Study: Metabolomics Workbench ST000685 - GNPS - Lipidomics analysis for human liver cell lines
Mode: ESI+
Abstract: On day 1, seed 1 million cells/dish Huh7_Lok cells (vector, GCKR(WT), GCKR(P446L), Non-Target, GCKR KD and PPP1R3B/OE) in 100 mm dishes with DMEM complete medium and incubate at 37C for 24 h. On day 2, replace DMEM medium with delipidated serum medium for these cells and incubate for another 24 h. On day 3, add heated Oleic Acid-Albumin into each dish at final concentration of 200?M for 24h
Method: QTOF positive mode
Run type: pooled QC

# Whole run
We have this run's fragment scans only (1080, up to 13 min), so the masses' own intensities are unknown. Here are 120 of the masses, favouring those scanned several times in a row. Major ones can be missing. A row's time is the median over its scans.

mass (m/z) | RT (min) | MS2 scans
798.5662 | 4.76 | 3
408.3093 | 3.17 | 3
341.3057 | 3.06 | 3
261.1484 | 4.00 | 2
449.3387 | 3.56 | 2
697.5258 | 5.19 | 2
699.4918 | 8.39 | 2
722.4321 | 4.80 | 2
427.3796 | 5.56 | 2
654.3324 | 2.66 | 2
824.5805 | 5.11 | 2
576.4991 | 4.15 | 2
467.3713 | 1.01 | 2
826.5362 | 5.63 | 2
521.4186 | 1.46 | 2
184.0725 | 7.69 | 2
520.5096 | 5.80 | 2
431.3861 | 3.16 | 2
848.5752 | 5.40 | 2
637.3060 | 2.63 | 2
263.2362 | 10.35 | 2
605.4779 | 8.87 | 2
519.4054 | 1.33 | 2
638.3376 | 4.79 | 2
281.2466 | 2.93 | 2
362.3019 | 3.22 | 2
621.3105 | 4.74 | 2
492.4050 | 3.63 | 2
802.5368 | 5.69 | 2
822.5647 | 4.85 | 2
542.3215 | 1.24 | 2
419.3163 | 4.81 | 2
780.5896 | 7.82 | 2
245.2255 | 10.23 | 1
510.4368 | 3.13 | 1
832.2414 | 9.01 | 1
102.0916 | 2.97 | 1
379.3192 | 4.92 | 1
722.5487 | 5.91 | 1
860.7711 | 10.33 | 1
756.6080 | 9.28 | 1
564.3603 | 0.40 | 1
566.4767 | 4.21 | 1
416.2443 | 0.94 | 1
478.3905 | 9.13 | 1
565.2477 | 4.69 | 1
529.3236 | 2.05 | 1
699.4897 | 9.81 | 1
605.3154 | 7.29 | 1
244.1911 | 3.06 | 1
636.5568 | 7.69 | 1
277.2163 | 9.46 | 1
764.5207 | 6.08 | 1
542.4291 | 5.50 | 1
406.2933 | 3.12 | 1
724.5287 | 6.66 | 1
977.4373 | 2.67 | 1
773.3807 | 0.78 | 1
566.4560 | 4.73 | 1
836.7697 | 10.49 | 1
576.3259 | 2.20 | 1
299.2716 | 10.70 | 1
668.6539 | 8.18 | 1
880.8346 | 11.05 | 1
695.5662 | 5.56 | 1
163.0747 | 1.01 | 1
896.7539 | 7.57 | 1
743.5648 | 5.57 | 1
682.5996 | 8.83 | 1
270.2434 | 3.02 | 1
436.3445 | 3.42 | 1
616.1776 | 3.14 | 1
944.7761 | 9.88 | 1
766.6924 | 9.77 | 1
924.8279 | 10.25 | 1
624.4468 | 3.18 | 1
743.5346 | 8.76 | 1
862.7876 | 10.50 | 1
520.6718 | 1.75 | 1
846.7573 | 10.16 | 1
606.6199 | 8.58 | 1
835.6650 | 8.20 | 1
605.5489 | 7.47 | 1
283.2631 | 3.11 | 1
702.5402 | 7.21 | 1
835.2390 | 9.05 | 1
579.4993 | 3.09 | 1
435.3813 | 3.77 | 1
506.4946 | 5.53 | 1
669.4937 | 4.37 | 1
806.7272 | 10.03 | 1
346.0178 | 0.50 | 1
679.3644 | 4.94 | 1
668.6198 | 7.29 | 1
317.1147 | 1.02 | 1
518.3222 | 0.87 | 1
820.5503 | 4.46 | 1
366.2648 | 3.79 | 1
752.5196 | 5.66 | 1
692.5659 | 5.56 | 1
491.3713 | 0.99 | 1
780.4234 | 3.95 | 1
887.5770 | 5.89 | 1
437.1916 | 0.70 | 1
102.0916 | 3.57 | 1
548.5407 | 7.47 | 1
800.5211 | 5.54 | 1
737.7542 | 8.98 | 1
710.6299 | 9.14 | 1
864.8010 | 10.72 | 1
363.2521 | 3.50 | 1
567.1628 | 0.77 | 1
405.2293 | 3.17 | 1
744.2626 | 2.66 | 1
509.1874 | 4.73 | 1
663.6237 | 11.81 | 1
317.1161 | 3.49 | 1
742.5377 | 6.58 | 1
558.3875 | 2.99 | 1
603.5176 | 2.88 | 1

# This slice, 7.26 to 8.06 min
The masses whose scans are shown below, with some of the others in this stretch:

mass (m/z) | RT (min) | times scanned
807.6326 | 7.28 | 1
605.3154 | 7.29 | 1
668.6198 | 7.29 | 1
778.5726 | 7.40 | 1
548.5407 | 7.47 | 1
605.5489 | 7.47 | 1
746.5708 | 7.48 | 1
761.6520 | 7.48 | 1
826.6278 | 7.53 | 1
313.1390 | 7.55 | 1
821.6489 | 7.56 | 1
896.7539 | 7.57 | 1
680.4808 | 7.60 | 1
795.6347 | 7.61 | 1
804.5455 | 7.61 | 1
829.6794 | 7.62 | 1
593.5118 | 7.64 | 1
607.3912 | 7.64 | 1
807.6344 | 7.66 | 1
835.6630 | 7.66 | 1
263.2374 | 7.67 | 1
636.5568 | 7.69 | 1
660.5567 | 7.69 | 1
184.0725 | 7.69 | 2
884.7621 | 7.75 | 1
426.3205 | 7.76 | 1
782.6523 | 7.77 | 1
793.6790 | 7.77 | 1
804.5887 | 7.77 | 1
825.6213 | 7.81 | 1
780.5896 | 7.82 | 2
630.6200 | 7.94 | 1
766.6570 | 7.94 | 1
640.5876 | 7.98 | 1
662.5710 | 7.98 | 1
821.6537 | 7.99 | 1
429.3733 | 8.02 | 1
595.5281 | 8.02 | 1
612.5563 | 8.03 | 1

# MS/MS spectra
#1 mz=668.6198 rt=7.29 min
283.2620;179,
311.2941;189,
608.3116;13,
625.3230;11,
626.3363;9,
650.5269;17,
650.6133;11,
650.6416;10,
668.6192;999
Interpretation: Tentative composition C41H82NO5+.
Assigned peaks: 668.6192 = C41H82NO5+ (precursor) | 311.2941 = C20H39O2+ | 283.2620 = C18H35O2+

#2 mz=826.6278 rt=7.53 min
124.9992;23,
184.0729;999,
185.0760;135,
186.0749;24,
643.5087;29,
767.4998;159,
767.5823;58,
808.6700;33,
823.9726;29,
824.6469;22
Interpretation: Ion formula C47H89NO8P+; adduct and structure open. (p = 0.91). Likely class: Glycerophospholipids.
Assigned peaks: 184.0729 = C5H15NO4P+

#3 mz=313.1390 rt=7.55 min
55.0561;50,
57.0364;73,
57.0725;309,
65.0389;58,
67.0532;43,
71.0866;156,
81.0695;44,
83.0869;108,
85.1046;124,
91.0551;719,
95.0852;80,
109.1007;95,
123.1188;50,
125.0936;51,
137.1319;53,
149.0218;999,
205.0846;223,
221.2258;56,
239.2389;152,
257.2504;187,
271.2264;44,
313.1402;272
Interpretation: Tentative composition C14H21N2O6+. This spectrum alone may not be enough to confirm it.

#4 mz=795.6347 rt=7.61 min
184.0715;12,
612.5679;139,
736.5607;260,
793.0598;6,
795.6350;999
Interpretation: C44H89N2NaO6P+; most likely C44H89N2O6P as [M+Na]+. No structure assigned. (p = 0.95).
Assigned peaks: 795.6350 = C44H89N2NaO6P+ (precursor) | 736.5607 = C41H80NNaO6P+ (C3H9N lost)

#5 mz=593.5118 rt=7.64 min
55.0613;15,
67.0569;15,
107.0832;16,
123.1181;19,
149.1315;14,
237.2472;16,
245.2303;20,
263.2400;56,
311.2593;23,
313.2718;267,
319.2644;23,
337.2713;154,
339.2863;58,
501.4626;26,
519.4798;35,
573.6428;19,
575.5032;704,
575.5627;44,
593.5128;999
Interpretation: C37H69O5+; most likely C37H68O5 as [M+H]+. No structure assigned. (p = 0.98). Likely class: Glycerolipids.
Assigned peaks: 593.5128 = C37H69O5+ (precursor) | 575.5032 = C37H67O4+ (H2O lost) | 339.2863 = C21H39O3+ | 337.2713 = C21H37O3+ | 313.2718 = C19H37O3+

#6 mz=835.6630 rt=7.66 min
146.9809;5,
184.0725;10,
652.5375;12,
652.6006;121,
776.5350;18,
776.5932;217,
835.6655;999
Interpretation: Lipid SM 42:2;O2 (C47H93N2O6P, [M+Na]+); chains and positions are not fixed. (p = 0.95).
Assigned peaks: 835.6655 = C47H93N2NaO6P+ (precursor) | 776.5932 = C44H84NNaO6P+ (C3H9N lost)

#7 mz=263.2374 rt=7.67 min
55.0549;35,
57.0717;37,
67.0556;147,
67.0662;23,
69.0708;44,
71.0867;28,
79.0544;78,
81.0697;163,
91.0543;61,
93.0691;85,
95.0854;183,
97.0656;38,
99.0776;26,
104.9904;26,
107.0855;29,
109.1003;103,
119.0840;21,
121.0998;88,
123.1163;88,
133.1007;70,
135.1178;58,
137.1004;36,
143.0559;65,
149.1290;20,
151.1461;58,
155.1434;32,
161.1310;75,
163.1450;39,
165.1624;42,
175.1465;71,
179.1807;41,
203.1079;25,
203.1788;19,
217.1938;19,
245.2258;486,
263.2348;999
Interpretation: Ion formula C18H31O+; adduct and structure open. (p = 1.00). Likely class: Fatty Acyls.
Assigned peaks: 263.2348 = C18H31O+ (precursor) | 245.2258 = C18H29+ (H2O lost) | 175.1465 = C13H19+ (C5H12O lost) | 165.1624 = C12H21+ (C6H10O lost) | 161.1310 = C12H17+ (C6H14O lost) | 155.1434 = C10H19O+ (C8H12 lost) | 133.1007 = C10H13+ (C8H18O lost) | 123.1163 = C9H15+ (C9H16O lost) | 121.0998 = C9H13+ (C9H18O lost) | 109.1003 = C8H13+ (C10H18O lost) | 107.0855 = C8H11+ (C10H20O lost) | 97.0656 = C6H9O+ (C12H22 lost) | 95.0854 = C7H11+ (C11H20O lost) | 93.0691 = C7H9+ (C11H22O lost) | 91.0543 = C7H7+ (C11H24O lost) | 81.0697 = C6H9+ (C12H22O lost) | 79.0544 = C6H7+ (C12H24O lost) | 69.0708 = C5H9+ (C13H22O lost) | 55.0549 = C4H7+

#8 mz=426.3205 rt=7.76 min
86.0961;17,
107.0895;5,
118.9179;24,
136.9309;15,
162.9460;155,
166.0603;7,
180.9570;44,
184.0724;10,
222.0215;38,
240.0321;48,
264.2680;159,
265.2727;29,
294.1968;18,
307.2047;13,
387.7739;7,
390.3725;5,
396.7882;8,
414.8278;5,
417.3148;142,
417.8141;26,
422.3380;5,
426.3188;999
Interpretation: Losses from the precursor: C6H10O5 to 264.2680. Low-mass fragments fit 86.0961 C5H12N+.

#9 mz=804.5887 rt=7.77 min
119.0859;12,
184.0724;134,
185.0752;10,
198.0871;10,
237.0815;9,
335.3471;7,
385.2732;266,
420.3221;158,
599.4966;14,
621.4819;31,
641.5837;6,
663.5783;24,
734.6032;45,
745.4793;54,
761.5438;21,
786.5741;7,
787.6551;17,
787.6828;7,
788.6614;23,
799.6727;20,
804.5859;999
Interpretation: Formula only (level 4): ion C47H83NO7P+; adduct uncertain.
Assigned peaks: 804.5859 = C47H83NO7P+ (precursor) | 761.5438 = C45H78O7P+ (C2H5N lost) | 184.0724 = C5H15NO4P+ | 119.0859 = C9H11+

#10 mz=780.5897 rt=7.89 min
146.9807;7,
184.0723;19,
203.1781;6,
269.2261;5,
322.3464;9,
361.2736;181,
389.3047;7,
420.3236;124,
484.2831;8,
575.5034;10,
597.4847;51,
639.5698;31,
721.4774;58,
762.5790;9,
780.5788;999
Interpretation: Ion formula C45H83NO7P+; adduct and structure open. (p = 1.00). Likely class: Glycerophospholipids.
Assigned peaks: 762.5790 = C45H81NO6P+ (H2O lost) | 639.5698 = C43H75O3+ (C2H8NO4P lost) | 575.5034 = C37H67O4+ | 484.2831 = C25H43NO6P+ | 361.2736 = C23H37O3+ | 322.3464 = C22H44N+ | 184.0723 = C5H15NO4P+

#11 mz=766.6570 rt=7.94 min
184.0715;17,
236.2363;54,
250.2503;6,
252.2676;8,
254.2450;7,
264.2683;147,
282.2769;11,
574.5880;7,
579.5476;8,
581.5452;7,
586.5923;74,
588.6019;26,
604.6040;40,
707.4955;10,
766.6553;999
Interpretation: C46H88NO7+; most likely C46H89NO8 as [M+H-H2O]+. No structure assigned. (p = 0.96).
Assigned peaks: 766.6553 = C46H88NO7+ (precursor) | 604.6040 = C40H78NO2+ (C6H10O5 lost) | 586.5923 = C40H76NO+ (C6H12O6 lost) | 581.5452 = C37H73O4+ (C9H15NO3 lost) | 574.5880 = C39H76NO+ (C7H12O6 lost) | 282.2769 = C18H36NO+ | 264.2683 = C18H34N+ | 252.2676 = C17H34N+ | 236.2363 = C16H30N+

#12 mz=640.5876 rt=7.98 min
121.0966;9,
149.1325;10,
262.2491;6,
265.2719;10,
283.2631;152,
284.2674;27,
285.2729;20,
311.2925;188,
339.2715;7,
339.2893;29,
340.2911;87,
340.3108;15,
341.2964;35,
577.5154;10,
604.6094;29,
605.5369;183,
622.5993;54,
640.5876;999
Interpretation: Ion formula C39H78NO5+; adduct and structure open.

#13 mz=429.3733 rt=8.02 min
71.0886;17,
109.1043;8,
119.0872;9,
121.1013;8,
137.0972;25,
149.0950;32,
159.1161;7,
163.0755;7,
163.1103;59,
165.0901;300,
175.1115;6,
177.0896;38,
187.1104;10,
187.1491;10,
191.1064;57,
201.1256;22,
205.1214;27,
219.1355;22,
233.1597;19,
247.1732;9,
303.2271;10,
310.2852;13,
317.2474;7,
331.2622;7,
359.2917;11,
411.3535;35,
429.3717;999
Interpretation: Ion formula C29H49O2+; adduct and structure open. (p = 0.99). Likely class: Prenol lipids.
Candidates, with the chance of each: Cc1c(C)c2c(c(C)c1O)C=CC(C)(CCCC(C)CCCC(C)CCCC(C)C)O2 as [M+H]+: 12% | Tocopherylquinone, CC1=C(C)C(=O)C(CCC(C)(O)CCCC(C)CCCC(C)CCCC(C)C)=C(C)C1=O as [M+H-H2O]+: 9% | Cc1c(C)c2c(c(C)c1O)CCC(C)(CCCC(C)CCCC(C)CCCC(C)(C)O)O2 as [M+H-H2O]+: 4% | 13-hydroxy-alpha-tocopherol, Cc1c(C)c2c(c(C)c1O)CCC(C)(CCCC(C)CCCC(C)CCCC(C)CO)O2 as [M+H-H2O]+: 3% | other: 72%
Assigned peaks: 429.3717 = C29H49O2+ (precursor) | 205.1214 = C13H17O2+ | 201.1256 = C14H17O+ | 191.1064 = C12H15O2+ | 177.0896 = C11H13O2+ | 165.0901 = C10H13O2+ | 163.1103 = C11H15O+ | 149.0950 = C10H13O+

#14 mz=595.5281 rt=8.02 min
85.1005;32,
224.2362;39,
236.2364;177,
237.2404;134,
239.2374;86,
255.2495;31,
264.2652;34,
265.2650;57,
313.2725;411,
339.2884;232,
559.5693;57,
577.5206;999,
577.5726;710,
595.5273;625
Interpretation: C37H71O5+; most likely C37H70O5 as [M+H]+. No structure assigned. (p = 0.99). Likely class: Glycerolipids.
Assigned peaks: 595.5273 = C37H71O5+ (precursor) | 577.5206 = C37H69O4+ (H2O lost) | 339.2884 = C21H39O3+ | 313.2725 = C19H37O3+ | 239.2374 = C16H31O+

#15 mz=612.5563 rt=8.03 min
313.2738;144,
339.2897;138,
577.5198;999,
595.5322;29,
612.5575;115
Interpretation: Appears at about the same time as scan 14, and together they fit one molecule, C37H70O5, as [M+H]+ there and [M+NH4]+ here. So this ion is probably C37H74NO5+.
Assigned peaks: 612.5575 = C37H74NO5+ (precursor) | 577.5198 = C37H69O4+ (H2O + NH3 lost) | 339.2897 = C21H39O3+ | 313.2738 = C19H37O3+

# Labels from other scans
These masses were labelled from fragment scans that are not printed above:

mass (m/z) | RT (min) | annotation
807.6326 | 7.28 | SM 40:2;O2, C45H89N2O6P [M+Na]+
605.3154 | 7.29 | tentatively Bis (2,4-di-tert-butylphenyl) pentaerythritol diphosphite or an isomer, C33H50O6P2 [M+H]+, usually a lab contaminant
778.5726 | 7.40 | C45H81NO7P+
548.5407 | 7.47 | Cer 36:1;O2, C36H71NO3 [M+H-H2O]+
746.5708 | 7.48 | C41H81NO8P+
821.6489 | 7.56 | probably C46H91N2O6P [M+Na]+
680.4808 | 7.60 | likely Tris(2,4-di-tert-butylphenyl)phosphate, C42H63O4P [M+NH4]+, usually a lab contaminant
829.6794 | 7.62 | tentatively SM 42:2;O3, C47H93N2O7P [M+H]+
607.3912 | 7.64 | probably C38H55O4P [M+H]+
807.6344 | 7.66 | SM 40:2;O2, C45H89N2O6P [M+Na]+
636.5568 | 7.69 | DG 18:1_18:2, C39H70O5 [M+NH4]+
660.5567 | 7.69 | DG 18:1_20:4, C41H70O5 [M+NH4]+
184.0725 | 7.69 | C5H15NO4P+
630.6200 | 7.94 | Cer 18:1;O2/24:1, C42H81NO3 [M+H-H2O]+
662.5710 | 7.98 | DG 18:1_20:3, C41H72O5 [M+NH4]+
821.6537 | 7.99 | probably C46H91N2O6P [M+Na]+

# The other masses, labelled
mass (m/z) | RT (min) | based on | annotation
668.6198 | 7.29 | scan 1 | tentatively C41H82NO5+
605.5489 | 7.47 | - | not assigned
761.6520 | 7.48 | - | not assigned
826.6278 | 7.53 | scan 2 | C47H89NO8P+
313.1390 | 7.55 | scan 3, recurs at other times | tentatively C14H21N2O6+ (perhaps background, or a peak's tail)
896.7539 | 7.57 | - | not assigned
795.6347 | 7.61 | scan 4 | probably C44H89N2O6P [M+Na]+
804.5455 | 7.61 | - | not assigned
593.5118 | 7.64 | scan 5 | probably C37H68O5 [M+H]+
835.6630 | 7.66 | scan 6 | SM 42:2;O2, C47H93N2O6P [M+Na]+
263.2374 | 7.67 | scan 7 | C18H31O+
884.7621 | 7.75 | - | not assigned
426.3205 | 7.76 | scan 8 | not assigned
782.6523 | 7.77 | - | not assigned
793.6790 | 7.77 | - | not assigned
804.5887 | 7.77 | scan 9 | C47H83NO7P+
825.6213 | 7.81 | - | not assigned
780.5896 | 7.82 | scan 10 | C45H83NO7P+
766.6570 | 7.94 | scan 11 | probably C46H89NO8 [M+H-H2O]+
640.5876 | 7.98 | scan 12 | probably C39H78NO5+
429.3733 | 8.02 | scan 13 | C29H49O2+
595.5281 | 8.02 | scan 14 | probably C37H70O5 [M+H]+
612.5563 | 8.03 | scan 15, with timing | probably [M+NH4]+ of the molecule that gives 595.5281 (C37H70O5)

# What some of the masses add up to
- At 8.02 min, 2 masses probably come from one molecule, C37H70O5: 595.5281 [M+H]+ and 612.5563 [M+NH4]+.